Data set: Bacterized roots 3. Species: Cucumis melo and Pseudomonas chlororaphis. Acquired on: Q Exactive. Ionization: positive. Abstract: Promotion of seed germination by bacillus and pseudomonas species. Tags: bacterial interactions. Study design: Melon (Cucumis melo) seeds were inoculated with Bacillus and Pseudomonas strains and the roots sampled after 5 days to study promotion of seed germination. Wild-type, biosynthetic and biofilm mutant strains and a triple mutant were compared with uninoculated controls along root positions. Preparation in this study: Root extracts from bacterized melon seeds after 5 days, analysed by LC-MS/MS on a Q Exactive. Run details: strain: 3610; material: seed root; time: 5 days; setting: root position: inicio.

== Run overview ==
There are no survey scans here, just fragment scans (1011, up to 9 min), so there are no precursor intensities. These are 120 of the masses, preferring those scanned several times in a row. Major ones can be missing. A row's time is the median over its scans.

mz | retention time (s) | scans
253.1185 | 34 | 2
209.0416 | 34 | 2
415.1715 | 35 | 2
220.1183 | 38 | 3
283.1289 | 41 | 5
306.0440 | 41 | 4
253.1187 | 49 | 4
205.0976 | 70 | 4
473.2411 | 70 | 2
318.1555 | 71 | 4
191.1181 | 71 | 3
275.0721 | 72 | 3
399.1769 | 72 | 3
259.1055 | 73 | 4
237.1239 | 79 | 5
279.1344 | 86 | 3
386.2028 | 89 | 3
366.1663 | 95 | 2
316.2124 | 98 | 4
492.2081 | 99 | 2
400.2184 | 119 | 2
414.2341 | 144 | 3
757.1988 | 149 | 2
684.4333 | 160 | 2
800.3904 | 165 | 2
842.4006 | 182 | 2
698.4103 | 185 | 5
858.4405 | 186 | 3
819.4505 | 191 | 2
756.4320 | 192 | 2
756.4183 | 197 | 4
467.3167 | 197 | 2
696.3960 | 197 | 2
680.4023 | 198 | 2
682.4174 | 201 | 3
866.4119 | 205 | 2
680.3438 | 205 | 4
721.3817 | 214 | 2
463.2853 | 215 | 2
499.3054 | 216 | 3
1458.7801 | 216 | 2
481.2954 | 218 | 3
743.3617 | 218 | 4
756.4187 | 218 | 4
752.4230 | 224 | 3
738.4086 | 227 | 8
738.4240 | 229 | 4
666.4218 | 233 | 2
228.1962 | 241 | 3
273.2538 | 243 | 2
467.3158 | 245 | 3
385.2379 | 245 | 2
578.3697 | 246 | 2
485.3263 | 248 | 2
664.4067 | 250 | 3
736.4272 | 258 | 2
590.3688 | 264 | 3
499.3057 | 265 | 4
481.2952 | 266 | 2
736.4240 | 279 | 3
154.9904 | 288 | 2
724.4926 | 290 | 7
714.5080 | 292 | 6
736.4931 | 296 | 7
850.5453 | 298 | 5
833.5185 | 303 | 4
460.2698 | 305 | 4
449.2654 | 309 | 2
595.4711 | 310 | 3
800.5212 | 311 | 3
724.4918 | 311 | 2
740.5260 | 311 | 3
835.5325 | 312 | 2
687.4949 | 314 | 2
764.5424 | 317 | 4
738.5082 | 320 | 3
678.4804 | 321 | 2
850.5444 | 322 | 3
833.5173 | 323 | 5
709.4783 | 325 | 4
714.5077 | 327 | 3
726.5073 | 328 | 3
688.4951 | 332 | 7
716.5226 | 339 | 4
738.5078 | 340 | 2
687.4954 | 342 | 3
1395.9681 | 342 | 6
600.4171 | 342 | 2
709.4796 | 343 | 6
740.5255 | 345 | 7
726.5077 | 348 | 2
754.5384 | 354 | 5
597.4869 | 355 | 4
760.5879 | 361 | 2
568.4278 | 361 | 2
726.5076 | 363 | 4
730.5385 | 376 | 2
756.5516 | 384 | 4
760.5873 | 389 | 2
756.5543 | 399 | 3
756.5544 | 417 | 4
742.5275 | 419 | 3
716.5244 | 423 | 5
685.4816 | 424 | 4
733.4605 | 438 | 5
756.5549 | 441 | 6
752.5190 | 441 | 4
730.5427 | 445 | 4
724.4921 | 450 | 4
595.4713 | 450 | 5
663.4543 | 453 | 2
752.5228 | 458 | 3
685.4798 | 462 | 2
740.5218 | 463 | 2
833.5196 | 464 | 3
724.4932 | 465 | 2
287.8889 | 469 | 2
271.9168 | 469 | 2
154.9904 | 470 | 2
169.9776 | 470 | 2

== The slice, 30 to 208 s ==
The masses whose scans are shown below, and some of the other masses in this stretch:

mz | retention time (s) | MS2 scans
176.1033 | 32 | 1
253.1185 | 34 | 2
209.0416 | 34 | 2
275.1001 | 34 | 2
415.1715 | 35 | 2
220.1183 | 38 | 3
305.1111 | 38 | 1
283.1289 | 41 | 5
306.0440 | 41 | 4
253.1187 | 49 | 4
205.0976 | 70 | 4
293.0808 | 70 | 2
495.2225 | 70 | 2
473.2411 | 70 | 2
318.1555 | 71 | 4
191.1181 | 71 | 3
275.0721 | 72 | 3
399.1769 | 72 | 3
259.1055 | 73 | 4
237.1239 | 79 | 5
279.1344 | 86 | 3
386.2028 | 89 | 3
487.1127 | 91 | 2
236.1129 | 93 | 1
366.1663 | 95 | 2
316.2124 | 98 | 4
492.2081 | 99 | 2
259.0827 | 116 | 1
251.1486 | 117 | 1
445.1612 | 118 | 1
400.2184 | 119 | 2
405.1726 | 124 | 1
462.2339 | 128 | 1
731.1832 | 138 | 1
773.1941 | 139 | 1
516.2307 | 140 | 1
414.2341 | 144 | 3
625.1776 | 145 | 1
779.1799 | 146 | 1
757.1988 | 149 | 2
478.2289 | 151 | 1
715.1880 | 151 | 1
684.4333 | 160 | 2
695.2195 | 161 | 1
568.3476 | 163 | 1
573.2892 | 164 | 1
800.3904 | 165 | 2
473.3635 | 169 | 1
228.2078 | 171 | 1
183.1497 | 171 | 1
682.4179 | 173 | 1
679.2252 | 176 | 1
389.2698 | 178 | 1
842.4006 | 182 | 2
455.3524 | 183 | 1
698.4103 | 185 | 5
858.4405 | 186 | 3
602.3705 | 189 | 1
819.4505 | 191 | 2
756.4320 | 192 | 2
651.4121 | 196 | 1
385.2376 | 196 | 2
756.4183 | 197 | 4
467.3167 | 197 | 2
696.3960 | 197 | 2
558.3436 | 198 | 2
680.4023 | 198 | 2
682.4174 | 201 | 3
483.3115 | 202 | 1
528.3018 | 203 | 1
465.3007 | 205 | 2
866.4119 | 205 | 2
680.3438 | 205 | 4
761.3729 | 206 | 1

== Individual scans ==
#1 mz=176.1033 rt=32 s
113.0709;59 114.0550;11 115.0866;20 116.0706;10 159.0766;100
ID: Citrulline, C6H13N3O3, [M+H]+, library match (level 2). SMILES N=C(O)NCCCC(N)C(=O)O Regioisomers cannot be ruled out by MS2. Belongs to Organic acids and derivatives / Carboxylic acids and derivatives.
Fragment ions: 159.0766 C6H11N2O3+ (NH3 lost); 116.0706 C5H10NO2+ (piece *CCCC(N)C(=O)O); 115.0866 C5H11N2O+ (CH3NO2 lost); 114.0550 C5H8NO2+ (CH6N2O lost); 113.0709 C5H9N2O+ (CH5NO2 lost)

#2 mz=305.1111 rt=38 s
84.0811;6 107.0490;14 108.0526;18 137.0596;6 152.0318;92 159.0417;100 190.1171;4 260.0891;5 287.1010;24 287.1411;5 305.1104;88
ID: C13H18N2NaO5+; most likely C13H18N2O5 as [M+Na]+. No structure assigned. Class: Carboxylic acids and derivatives.
Fragment ions: 305.1104 precursor; 287.1010 C13H16N2NaO4+ (H2O lost); 260.0891 C12H15NNaO4+ (CH3NO lost); 159.0417 C8H8NaO2+ (C5H10N2O3 lost); 152.0318 C5H7NNaO3+ (C8H11NO2 lost); 137.0596 C8H9O2+ (C5H9N2NaO3 lost); 107.0490 C7H7O+ (C6H11N2NaO4 lost); 84.0811 C5H10N+
Ranked candidates for C13H18N2O5 [M+Na]+: COc1cc(CNC(=O)CCC(N)C(=O)O)ccc1O (in silico) (0.13); COc1cc(CNC(CCC(N)=O)C(=O)O)ccc1O (0.13); NC(CCC(=O)NCCc1ccc(O)c(O)c1)C(=O)O (0.03); other (0.71)

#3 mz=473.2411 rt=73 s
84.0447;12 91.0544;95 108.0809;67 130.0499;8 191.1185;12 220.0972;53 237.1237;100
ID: Composition C24H33N4O6+; not identified further. Class: Carboxylic acids and derivatives.
Fragment ions: 237.1237 C12H17N2O3+; 220.0972 C12H14NO3+; 191.1185 C11H15N2O+; 130.0499 C5H8NO3+; 108.0809 C7H10N+; 91.0544 C7H7+; 84.0447 C4H6NO+

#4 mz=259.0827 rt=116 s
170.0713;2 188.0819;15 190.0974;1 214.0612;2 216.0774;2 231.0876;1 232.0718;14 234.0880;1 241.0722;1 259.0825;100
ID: Composition C12H11N4O3+; not identified further. Class: Pteridines and derivatives.
Fragment ions: 259.0825 precursor; 241.0722 C12H9N4O2+ (H2O lost); 232.0718 C11H10N3O3+ (HCN lost); 231.0876 C11H11N4O2+ (CO lost); 216.0774 C11H10N3O2+ (HNCO lost); 214.0612 C11H8N3O2+ (CH3NO lost); 188.0819 C10H10N3O+ (C2HNO2 lost); 170.0713 C10H8N3+ (C2H3NO3 lost)

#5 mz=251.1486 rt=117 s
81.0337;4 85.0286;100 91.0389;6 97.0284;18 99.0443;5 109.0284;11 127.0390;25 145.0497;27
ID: C11H23O6+; most likely C11H22O6 as [M+H]+. No structure assigned.
Fragment ions: 127.0390 C6H7O3+; 109.0284 C6H5O2+; 99.0443 C5H7O2+; 97.0284 C5H5O2+; 91.0389 C3H7O3+ (C8H16O3 lost); 85.0286 C4H5O2+; 81.0337 C5H5O+

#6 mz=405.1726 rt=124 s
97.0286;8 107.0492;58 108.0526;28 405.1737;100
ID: C16H30NaO10+; most likely C16H30O10 as [M+Na]+. No structure assigned. Class: Fatty Acyls. Another ion of the same compound would help confirm this.
Fragment ions: 405.1737 precursor; 107.0492 C7H7O+; 97.0286 C5H5O2+

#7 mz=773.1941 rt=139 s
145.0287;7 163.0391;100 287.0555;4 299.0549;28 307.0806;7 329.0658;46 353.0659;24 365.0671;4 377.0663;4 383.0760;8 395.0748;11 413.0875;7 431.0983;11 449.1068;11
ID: C36H37O19+; most likely C36H36O19 as [M+H]+. No structure assigned. Class: Flavonoids.
Fragment ions: 449.1068 C21H21O11+; 431.0983 C21H19O10+; 413.0875 C21H17O9+; 395.0748 C21H15O8+; 383.0760 C20H15O8+; 377.0663 C21H13O7+; 365.0671 C20H13O7+; 353.0659 C19H13O7+; 329.0658 C17H13O7+; 307.0806 C15H15O7+; 299.0549 C16H11O6+; 287.0555 C15H11O6+; 163.0391 C9H7O3+; 145.0287 C9H5O2+
Ranked candidates for C36H36O19 [M+H]+: O=C(C=Cc1ccc(O)c(O)c1)OCC1OC(OC2C(c3c(O)cc4oc(-c5ccc(O)c(O)c5)cc(=O)c4c3O)OC(CO)C(O)C2O)C(O)C(O)C1O (in silico) (0.14); O=C(C=Cc1ccc(O)c(O)c1)OCC1OC(Oc2cc3oc(-c4ccc(O)c(O)c4)cc(=O)c3c(O)c2C2OC(CO)C(O)C(O)C2O)C(O)C(O)C1O (in silico) (0.06); other (0.80)

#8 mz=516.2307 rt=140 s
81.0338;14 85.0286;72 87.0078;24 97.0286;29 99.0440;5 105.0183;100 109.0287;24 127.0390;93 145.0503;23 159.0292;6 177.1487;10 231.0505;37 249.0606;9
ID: C20H38NO14+; most likely C20H34O14 as [M+NH4]+. No structure assigned.
Fragment ions: 249.0606 C9H13O8+; 231.0505 C9H11O7+; 177.1487 C9H21O3+; 159.0292 C6H7O5+; 145.0503 C6H9O4+; 127.0390 C6H7O3+; 109.0287 C6H5O2+; 105.0183 C3H5O4+; 99.0440 C5H7O2+; 97.0286 C5H5O2+; 87.0078 C3H3O3+; 85.0286 C4H5O2+; 81.0338 C5H5O+

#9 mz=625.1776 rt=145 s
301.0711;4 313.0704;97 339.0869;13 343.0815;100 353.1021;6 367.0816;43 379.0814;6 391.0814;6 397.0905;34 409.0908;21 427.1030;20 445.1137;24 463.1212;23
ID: Composition C28H33O16+; not identified further. Class: Flavonoids.
Fragment ions: 445.1137 C22H21O10+ (C6H12O6 lost); 427.1030 C22H19O9+ (C6H14O7 lost); 397.0905 C21H17O8+; 367.0816 C20H15O7+; 353.1021 C20H17O6+; 343.0815 C18H15O7+; 339.0869 C19H15O6+; 313.0704 C17H13O6+; 301.0711 C16H13O6+

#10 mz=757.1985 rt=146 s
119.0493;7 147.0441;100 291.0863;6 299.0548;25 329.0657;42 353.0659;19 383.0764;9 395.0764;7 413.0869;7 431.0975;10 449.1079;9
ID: Isoorientin 2''-[p-coumaroyl-(->6)-glucoside], O=C(C=Cc1ccc(O)cc1)OCC1OC(OC2C(c3c(O)cc4oc(-c5ccc(O)c(O)c5)cc(=O)c4c3O)OC(CO)C(O)C2O)C(O)C(O)C1O or a close isomer (C36H36O18, [M+H]+). Class: Flavonoids.
Fragment ions: 449.1079 C21H21O11+; 431.0975 C21H19O10+; 413.0869 C21H17O9+; 395.0764 C21H15O8+; 383.0764 C20H15O8+; 353.0659 C19H13O7+; 329.0657 C17H13O7+; 299.0548 C16H11O6+; 291.0863 C15H15O6+; 147.0441 C9H7O2+; 119.0493 C8H7O+
Ranked candidates for C36H36O18 [M+H]+: Isoorientin 2''-[p-coumaroyl-(->6)-glucoside], O=C(C=Cc1ccc(O)cc1)OCC1OC(OC2C(c3c(O)cc4oc(-c5ccc(O)c(O)c5)cc(=O)c4c3O)OC(CO)C(O)C2O)C(O)C(O)C1O (0.10); O=C(C=Cc1ccc(O)cc1)OCC1OC(Oc2cc3oc(-c4ccc(O)c(O)c4)cc(=O)c3c(O)c2C2OC(CO)C(O)C(O)C2O)C(O)C(O)C1O (in silico) (0.07); other (0.83)

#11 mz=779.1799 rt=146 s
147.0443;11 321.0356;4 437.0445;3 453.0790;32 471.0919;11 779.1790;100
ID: Elutes with scan 10, and the two masses fit one molecule, C36H36O18, as [M+H]+ there and [M+Na]+ here. That would make the ion C36H36NaO18+.
Fragment ions: 779.1790 precursor; 471.0919 C23H19O11+; 453.0790 C21H18NaO10+; 147.0443 C9H7O2+
Ranked candidates for C36H36O18 [M+Na]+: Isoorientin 2''-[p-coumaroyl-(->6)-glucoside], O=C(C=Cc1ccc(O)cc1)OCC1OC(OC2C(c3c(O)cc4oc(-c5ccc(O)c(O)c5)cc(=O)c4c3O)OC(CO)C(O)C2O)C(O)C(O)C1O (0.19); other (0.81)

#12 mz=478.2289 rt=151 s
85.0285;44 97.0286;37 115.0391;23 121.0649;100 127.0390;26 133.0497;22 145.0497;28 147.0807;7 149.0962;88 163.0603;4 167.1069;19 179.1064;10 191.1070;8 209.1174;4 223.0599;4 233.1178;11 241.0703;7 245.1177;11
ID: C21H36NO11+; most likely C21H32O11 as [M+NH4]+. No structure assigned. Class: Fatty Acyls.
Fragment ions: 245.1177 C15H17O3+; 241.0703 C11H13O6+; 233.1178 C14H17O3+; 223.0599 C11H11O5+; 209.1174 C12H17O3+; 191.1070 C12H15O2+; 179.1064 C11H15O2+; 167.1069 C10H15O2+; 163.0603 C6H11O5+; 149.0962 C10H13O+; 147.0807 C10H11O+; 145.0497 C6H9O4+; 133.0497 C5H9O4+; 127.0390 C6H7O3+; 121.0649 C8H9O+; 115.0391 C5H7O3+; 97.0286 C5H5O2+; 85.0285 C4H5O2+

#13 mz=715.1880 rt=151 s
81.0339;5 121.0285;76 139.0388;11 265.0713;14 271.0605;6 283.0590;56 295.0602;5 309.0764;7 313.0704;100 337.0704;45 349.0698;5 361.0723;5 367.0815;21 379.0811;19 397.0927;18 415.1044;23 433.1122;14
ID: C34H35O17+; most likely C34H34O17 as [M+H]+. No structure assigned. Class: Flavonoids.
Fragment ions: 433.1122 C21H21O10+; 397.0927 C21H17O8+; 379.0811 C21H15O7+; 367.0815 C20H15O7+; 361.0723 C21H13O6+; 349.0698 C20H13O6+; 337.0704 C19H13O6+; 313.0704 C17H13O6+; 309.0764 C18H13O5+; 295.0602 C17H11O5+; 271.0605 C15H11O5+; 265.0713 C13H13O6+; 139.0388 C7H7O3+; 121.0285 C7H5O2+; 81.0339 C5H5O+
Ranked candidates for C34H34O17 [M+H]+: O=C(OCC1OC(OC2C(c3c(O)cc4oc(-c5ccc(O)cc5)cc(=O)c4c3O)OC(CO)C(O)C2O)C(O)C(O)C1O)c1ccc(O)cc1 (in silico) (0.15); O=C(OCC1OC(Oc2cc3oc(-c4ccc(O)cc4)cc(=O)c3c(O)c2C2OC(CO)C(O)C(O)C2O)C(O)C(O)C1O)c1ccc(O)cc1 (in silico) (0.06); other (0.79)

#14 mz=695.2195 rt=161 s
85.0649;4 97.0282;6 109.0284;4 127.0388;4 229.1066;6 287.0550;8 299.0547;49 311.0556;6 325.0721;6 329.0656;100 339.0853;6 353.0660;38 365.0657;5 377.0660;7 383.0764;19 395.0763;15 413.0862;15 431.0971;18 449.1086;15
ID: C32H39O17+; most likely C32H38O17 as [M+H]+. No structure assigned. Class: Flavonoids.
Fragment ions: 449.1086 C21H21O11+; 431.0971 C21H19O10+; 413.0862 C21H17O9+; 395.0763 C21H15O8+; 383.0764 C20H15O8+; 377.0660 C21H13O7+; 365.0657 C20H13O7+; 353.0660 C19H13O7+; 339.0853 C19H15O6+; 329.0656 C17H13O7+; 311.0556 C17H11O6+; 299.0547 C16H11O6+; 287.0550 C15H11O6+; 229.1066 C11H17O5+; 127.0388 C6H7O3+; 109.0284 C6H5O2+; 97.0282 C5H5O2+; 85.0649 C5H9O+

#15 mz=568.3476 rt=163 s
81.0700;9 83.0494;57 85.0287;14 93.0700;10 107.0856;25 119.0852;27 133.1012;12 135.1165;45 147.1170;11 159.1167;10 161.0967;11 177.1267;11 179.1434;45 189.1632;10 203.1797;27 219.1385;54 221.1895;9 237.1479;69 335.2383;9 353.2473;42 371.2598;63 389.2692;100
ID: Composition C30H50NO9+; not identified further.
Fragment ions: 389.2692 C24H37O4+ (C6H13NO5 lost); 371.2598 C27H33N+•; 237.1479 C14H21O3+; 221.1895 C15H25O+; 219.1385 C14H19O2+; 203.1797 C15H23+; 189.1632 C14H21+; 179.1434 C12H19O+; 177.1267 C12H17O+; 161.0967 C11H13O+; 159.1167 C12H15+; 147.1170 C11H15+; 135.1165 C10H15+; 119.0852 C9H11+; 107.0856 C8H11+; 93.0700 C7H9+; 85.0287 C4H5O2+; 83.0494 C5H7O+; 81.0700 C6H9+

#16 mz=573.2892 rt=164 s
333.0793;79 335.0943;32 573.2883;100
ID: Composition C26H46NaO12+; not identified further.
Fragment ions: 573.2883 precursor; 335.0943 C11H20NaO10+; 333.0793 C11H18NaO10+

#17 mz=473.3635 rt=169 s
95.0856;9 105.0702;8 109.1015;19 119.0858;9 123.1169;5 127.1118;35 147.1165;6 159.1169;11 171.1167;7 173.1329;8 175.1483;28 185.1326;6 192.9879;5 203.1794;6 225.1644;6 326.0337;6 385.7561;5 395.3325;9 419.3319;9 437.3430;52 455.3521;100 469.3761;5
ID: Composition C30H49O4+; not identified further.
Fragment ions: 455.3521 C30H47O3+ (H2O lost); 437.3430 C30H45O2+ (2 H2O lost); 419.3319 C30H43O+ (3 H2O lost); 395.3325 C28H43O+ (C2H6O3 lost); 225.1644 C17H21+; 203.1794 C15H23+; 185.1326 C14H17+; 175.1483 C13H19+; 173.1329 C13H17+; 171.1167 C13H15+; 159.1169 C12H15+; 147.1165 C11H15+; 127.1118 C8H15O+; 123.1169 C9H15+; 119.0858 C9H11+; 109.1015 C8H13+; 105.0702 C8H9+; 95.0856 C7H11+

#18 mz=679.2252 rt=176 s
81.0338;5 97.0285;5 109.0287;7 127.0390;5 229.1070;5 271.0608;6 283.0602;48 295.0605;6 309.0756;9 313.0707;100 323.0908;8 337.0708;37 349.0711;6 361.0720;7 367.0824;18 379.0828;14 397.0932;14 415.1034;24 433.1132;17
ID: C32H39O16+; most likely C32H38O16 as [M+H]+. No structure assigned.
Fragment ions: 433.1132 C21H21O10+; 415.1034 C21H19O9+; 397.0932 C21H17O8+; 379.0828 C21H15O7+; 367.0824 C20H15O7+; 361.0720 C21H13O6+; 349.0711 C20H13O6+; 337.0708 C19H13O6+; 323.0908 C19H15O5+; 313.0707 C17H13O6+; 309.0756 C18H13O5+; 295.0605 C17H11O5+; 283.0602 C16H11O5+; 271.0608 C15H11O5+; 229.1070 C11H17O5+; 127.0390 C6H7O3+; 109.0287 C6H5O2+; 97.0285 C5H5O2+; 81.0338 C5H5O+

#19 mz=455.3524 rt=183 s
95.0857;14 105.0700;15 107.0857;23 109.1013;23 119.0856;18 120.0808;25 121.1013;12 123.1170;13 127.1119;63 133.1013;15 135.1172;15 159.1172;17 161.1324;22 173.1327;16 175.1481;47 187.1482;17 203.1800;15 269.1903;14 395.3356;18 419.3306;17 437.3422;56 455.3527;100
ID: Precursor loses H2O to 437.3422, 2 H2O to 419.3306. By mass alone: 173.1327 C13H17+, 161.1324 C12H17+, 159.1172 C12H15+, 135.1172 C10H15+, 127.1119 C8H15O+, 123.1170 C9H15+, 120.0808 C8H10N+, 119.0856 C9H11+, 109.1013 C8H13+, 107.0857 C8H11+, 105.0700 C8H9+, 95.0857 C7H11+. Commonly read as 120.0808 (phenylalanine immonium), though other structures fit. No formula scored well. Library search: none.

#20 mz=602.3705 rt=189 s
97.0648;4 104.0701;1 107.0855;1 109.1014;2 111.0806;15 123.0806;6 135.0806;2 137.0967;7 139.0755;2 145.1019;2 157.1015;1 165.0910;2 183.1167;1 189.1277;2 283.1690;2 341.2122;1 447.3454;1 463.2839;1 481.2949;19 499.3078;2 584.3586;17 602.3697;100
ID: Composition C34H52NO8+; not identified further.
Fragment ions: 602.3697 precursor; 584.3586 C34H50NO7+ (H2O lost); 481.2949 C30H41O5+ (C4H11NO3 lost); 447.3454 C28H47O4+ (C6H5NO4 lost); 341.2122 C22H29O3+; 283.1690 C19H23O2+; 189.1277 C13H17O+; 183.1167 C14H15+; 165.0910 C10H13O2+; 157.1015 C12H13+; 145.1019 C11H13+; 139.0755 C8H11O2+; 137.0967 C9H13O+; 135.0806 C9H11O+; 123.0806 C8H11O+; 111.0806 C7H11O+; 109.1014 C8H13+; 107.0855 C8H11+; 104.0701 C4H10NO2+; 97.0648 C6H9O+

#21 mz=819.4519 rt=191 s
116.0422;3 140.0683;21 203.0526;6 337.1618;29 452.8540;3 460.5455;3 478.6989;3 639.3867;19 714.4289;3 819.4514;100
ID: C42H68NaO14+; most likely C42H68O14 as [M+Na]+. No structure assigned. Class: Steroids and steroid derivatives.
Fragment ions: 819.4514 precursor; 714.4289 C39H63NaO10+•; 639.3867 C36H56NaO8+ (C6H12O6 lost); 337.1618 C16H26NaO6+; 203.0526 C6H12NaO6+
Ranked candidates for C42H68O14 [M+Na]+: Gratioside, CC(C)(OC1OC(CO)C(O)C(O)C1O)C1CCC(C)(C2CCC3(C)C4CC=C5C(CCC(OC6OC(CO)C(O)C(O)C6O)C5(C)C)C4(C)C(=O)CC23C)O1 (0.12); CC(=CCCC(C)(O)C1CCC2(C)C3CC=C4C(CCC(OC5OC(CO)C(O)C(O)C5O)C4(C)C)C3(C)C(=O)CC12C)COC1OC(CO)C(O)C(O)C1O (0.06); other (0.82)

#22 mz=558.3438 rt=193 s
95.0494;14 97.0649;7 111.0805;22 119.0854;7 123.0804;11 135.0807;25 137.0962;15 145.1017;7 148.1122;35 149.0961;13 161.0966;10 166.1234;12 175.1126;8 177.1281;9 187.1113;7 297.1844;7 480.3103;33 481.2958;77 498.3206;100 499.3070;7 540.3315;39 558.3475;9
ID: C32H48NO7+; most likely C32H47NO7 as [M+H]+. No structure assigned. Class: Steroids and steroid derivatives.
Fragment ions: 558.3475 precursor; 540.3315 C32H46NO6+ (H2O lost); 499.3070 C30H43O6+ (C2H5NO lost); 498.3206 C30H44NO5+ (C2H4O2 lost); 481.2958 C30H41O5+ (C2H7NO2 lost); 480.3103 C30H42NO4+ (C2H6O3 lost); 297.1844 C20H25O2+; 187.1113 C13H15O+; 177.1281 C12H17O+; 175.1126 C12H15O+; 166.1234 C10H16NO+; 161.0966 C11H13O+; 149.0961 C10H13O+; 148.1122 C10H14N+; 145.1017 C11H13+; 137.0962 C9H13O+; 135.0807 C9H11O+; 123.0804 C8H11O+; 119.0854 C9H11+; 111.0805 C7H11O+; 97.0649 C6H9O+; 95.0494 C6H7O+
Ranked candidates for C32H47NO7 [M+H]+: CC(=O)OC(C)(C)C=CC(=O)C(C)(O)C1C(O)CC2(C)C3CC=C4C(CC(N)C(=O)C4(C)C)C3(C)C(=O)CC12C (0.47); other (0.53)

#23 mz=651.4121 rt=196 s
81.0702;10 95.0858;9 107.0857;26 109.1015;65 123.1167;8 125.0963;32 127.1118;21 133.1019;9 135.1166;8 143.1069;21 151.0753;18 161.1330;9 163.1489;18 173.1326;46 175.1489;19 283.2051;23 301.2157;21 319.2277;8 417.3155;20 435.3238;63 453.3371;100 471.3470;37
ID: Composition C36H59O10+; not identified further.
Fragment ions: 471.3470 C30H47O4+ (C6H12O6 lost); 453.3371 C30H45O3+ (C6H14O7 lost); 319.2277 C20H31O3+; 301.2157 C20H29O2+; 283.2051 C20H27O+; 175.1489 C13H19+; 173.1326 C13H17+; 163.1489 C12H19+; 161.1330 C12H17+; 151.0753 C9H11O2+; 143.1069 C8H15O2+; 135.1166 C10H15+; 127.1118 C8H15O+; 125.0963 C8H13O+; 123.1167 C9H15+; 109.1015 C8H13+; 107.0857 C8H11+; 95.0858 C7H11+; 81.0702 C6H9+

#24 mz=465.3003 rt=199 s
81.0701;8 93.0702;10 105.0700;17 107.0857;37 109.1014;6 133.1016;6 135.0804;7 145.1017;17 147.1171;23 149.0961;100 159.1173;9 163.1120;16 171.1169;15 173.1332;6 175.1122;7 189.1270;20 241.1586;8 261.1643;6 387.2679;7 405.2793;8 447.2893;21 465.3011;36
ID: Composition C30H41O4+; not identified further. Possibly formed in the source.
Fragment ions: 465.3011 precursor; 447.2893 C30H39O3+ (H2O lost); 405.2793 C28H37O2+ (C2H4O2 lost); 387.2679 C28H35O+ (C2H6O3 lost); 261.1643 C20H21+; 241.1586 C17H21O+; 189.1270 C13H17O+; 175.1122 C12H15O+; 173.1332 C13H17+; 171.1169 C13H15+; 163.1120 C11H15O+; 159.1173 C12H15+; 149.0961 C10H13O+; 147.1171 C11H15+; 145.1017 C11H13+; 135.0804 C9H11O+; 109.1014 C8H13+; 107.0857 C8H11+; 105.0700 C8H9+; 93.0702 C7H9+; 81.0701 C6H9+

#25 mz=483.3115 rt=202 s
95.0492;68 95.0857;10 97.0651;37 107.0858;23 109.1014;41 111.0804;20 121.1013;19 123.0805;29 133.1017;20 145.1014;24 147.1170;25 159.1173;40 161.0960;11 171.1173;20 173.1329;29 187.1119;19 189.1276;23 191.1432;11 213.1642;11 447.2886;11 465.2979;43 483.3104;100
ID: Composition C30H43O5+; not identified further. Possibly formed in the source.
Fragment ions: 483.3104 precursor; 447.2886 C30H39O3+ (2 H2O lost); 213.1642 C16H21+; 191.1432 C13H19O+; 189.1276 C13H17O+; 187.1119 C13H15O+; 173.1329 C13H17+; 171.1173 C13H15+; 161.0960 C11H13O+; 159.1173 C12H15+; 147.1170 C11H15+; 145.1014 C11H13+; 123.0805 C8H11O+; 111.0804 C7H11O+; 109.1014 C8H13+; 107.0858 C8H11+; 97.0651 C6H9O+; 95.0857 C7H11+; 95.0492 C6H7O+

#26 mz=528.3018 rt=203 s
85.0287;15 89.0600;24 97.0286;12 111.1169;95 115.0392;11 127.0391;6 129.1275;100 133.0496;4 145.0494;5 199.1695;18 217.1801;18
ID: C23H46NO12+; most likely C23H42O12 as [M+NH4]+. No structure assigned. Class: Fatty Acyls.
Fragment ions: 217.1801 C12H25O3+; 199.1695 C12H23O2+; 145.0494 C6H9O4+; 133.0496 C5H9O4+; 129.1275 C8H17O+; 127.0391 C6H7O3+; 115.0392 C5H7O3+; 111.1169 C8H15+; 97.0286 C5H5O2+; 89.0600 C4H9O2+; 85.0287 C4H5O2+

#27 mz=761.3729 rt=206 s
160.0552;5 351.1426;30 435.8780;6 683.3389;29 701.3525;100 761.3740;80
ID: C38H58NaO14+; most likely C38H58O14 as [M+Na]+. No structure assigned. Class: Steroids and steroid derivatives.
Fragment ions: 761.3740 precursor; 683.3389 C36H52NaO11+ (C2H6O3 lost)
Ranked candidates for C38H58O14 [M+Na]+: CC(=O)OC(C)(C)C=CC(=O)C(C)(O)C1C(O)CC2(C)C3C(O)C=C4C(CC(OC5OC(CO)C(O)C(O)C5O)C(O)C4(C)C)C3(C)C(=O)CC12C (in silico) (0.10); other (0.90)

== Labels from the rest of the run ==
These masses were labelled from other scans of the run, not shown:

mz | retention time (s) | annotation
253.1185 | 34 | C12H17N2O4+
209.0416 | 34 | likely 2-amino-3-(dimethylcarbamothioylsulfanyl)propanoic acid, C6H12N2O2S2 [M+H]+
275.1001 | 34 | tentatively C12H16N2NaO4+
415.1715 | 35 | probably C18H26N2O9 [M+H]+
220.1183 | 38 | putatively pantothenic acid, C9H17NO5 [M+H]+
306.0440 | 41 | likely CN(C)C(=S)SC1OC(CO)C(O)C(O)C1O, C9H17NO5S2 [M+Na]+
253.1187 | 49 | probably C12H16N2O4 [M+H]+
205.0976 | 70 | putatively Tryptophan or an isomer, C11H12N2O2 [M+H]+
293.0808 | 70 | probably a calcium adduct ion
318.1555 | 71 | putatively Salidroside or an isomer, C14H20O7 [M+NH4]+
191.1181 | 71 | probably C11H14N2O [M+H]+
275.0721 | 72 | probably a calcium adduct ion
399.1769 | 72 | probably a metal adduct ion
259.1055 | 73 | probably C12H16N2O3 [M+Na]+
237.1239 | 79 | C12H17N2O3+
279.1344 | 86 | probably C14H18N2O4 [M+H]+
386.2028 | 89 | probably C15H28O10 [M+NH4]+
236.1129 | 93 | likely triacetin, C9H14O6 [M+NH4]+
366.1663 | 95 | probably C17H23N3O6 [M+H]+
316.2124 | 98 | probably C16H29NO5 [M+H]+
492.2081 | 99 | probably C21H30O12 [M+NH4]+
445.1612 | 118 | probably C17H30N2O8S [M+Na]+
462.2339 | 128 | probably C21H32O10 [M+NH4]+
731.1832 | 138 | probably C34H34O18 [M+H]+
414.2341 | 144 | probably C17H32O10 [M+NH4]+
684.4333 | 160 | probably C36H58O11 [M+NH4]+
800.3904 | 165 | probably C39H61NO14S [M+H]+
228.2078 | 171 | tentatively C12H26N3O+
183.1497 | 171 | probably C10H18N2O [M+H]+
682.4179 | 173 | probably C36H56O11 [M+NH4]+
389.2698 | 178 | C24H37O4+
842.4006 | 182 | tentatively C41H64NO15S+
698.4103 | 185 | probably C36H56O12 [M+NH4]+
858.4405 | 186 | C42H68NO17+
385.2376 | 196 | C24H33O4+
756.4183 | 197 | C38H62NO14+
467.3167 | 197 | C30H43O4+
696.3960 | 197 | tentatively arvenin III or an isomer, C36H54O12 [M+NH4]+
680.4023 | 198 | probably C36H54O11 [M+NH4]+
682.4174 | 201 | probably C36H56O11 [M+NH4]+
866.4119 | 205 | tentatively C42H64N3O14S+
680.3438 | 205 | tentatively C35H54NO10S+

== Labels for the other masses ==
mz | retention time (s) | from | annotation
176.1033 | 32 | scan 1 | putatively Citrulline, C6H13N3O3 [M+H]+
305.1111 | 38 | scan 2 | probably C13H18N2O5 [M+Na]+
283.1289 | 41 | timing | probably [M+H]+ of the molecule that gives 305.1111 (C13H18N2O5)
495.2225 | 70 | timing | probably [2M+Na]+ of the molecule that gives 259.1055 (C12H16N2O3)
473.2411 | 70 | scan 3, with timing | probably [2M+H]+ of the molecule that gives 259.1055 (C12H16N2O3)
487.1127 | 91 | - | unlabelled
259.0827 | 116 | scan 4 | C12H11N4O3+
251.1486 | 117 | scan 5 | probably C11H22O6 [M+H]+
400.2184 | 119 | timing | probably [M+NH4]+ of the molecule that gives 405.1726 (C16H30O10)
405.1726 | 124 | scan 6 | probably C16H30O10 [M+Na]+
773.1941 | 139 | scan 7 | probably C36H36O19 [M+H]+
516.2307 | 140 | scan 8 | probably C20H34O14 [M+NH4]+
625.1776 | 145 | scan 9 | C28H33O16+
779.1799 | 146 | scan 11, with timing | probably [M+Na]+ of the molecule that gives 757.1988 (C36H36O18)
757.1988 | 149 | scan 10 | Isoorientin 2''-[p-coumaroyl-(->6)-glucoside] or an isomer, C36H36O18 [M+H]+
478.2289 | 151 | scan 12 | probably C21H32O11 [M+NH4]+
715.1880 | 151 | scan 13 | probably C34H34O17 [M+H]+
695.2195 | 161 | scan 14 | probably C32H38O17 [M+H]+
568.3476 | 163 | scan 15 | C30H50NO9+
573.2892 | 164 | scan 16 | C26H46NaO12+
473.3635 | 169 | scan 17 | C30H49O4+
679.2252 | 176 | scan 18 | probably C32H38O16 [M+H]+
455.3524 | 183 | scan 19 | unlabelled
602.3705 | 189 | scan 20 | C34H52NO8+
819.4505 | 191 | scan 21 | probably C42H68O14 [M+Na]+
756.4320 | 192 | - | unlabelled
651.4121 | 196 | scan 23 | C36H59O10+
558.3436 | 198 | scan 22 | probably C32H47NO7 [M+H]+
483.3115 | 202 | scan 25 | C30H43O5+
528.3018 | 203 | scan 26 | probably C23H42O12 [M+NH4]+
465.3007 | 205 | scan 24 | C30H41O4+
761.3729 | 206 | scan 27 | probably C38H58O14 [M+Na]+

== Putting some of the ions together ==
- At 38 s, 2 masses probably come from one molecule, C13H18N2O5: 305.1111 [M+Na]+ and 283.1289 [M+H]+.
- At 73 s, 3 masses probably come from one molecule, C12H16N2O3: 259.1055 [M+Na]+, 473.2411 [2M+H]+ and 495.2225 [2M+Na]+.
- At 124 s, 2 masses probably come from one molecule, C16H30O10: 405.1726 [M+Na]+ and 400.2184 [M+NH4]+.
- At 149 s, 2 masses probably come from one molecule, Isoorientin 2''-[p-coumaroyl-(->6)-glucoside] or an isomer (C36H36O18): 757.1988 [M+H]+ and 779.1799 [M+Na]+.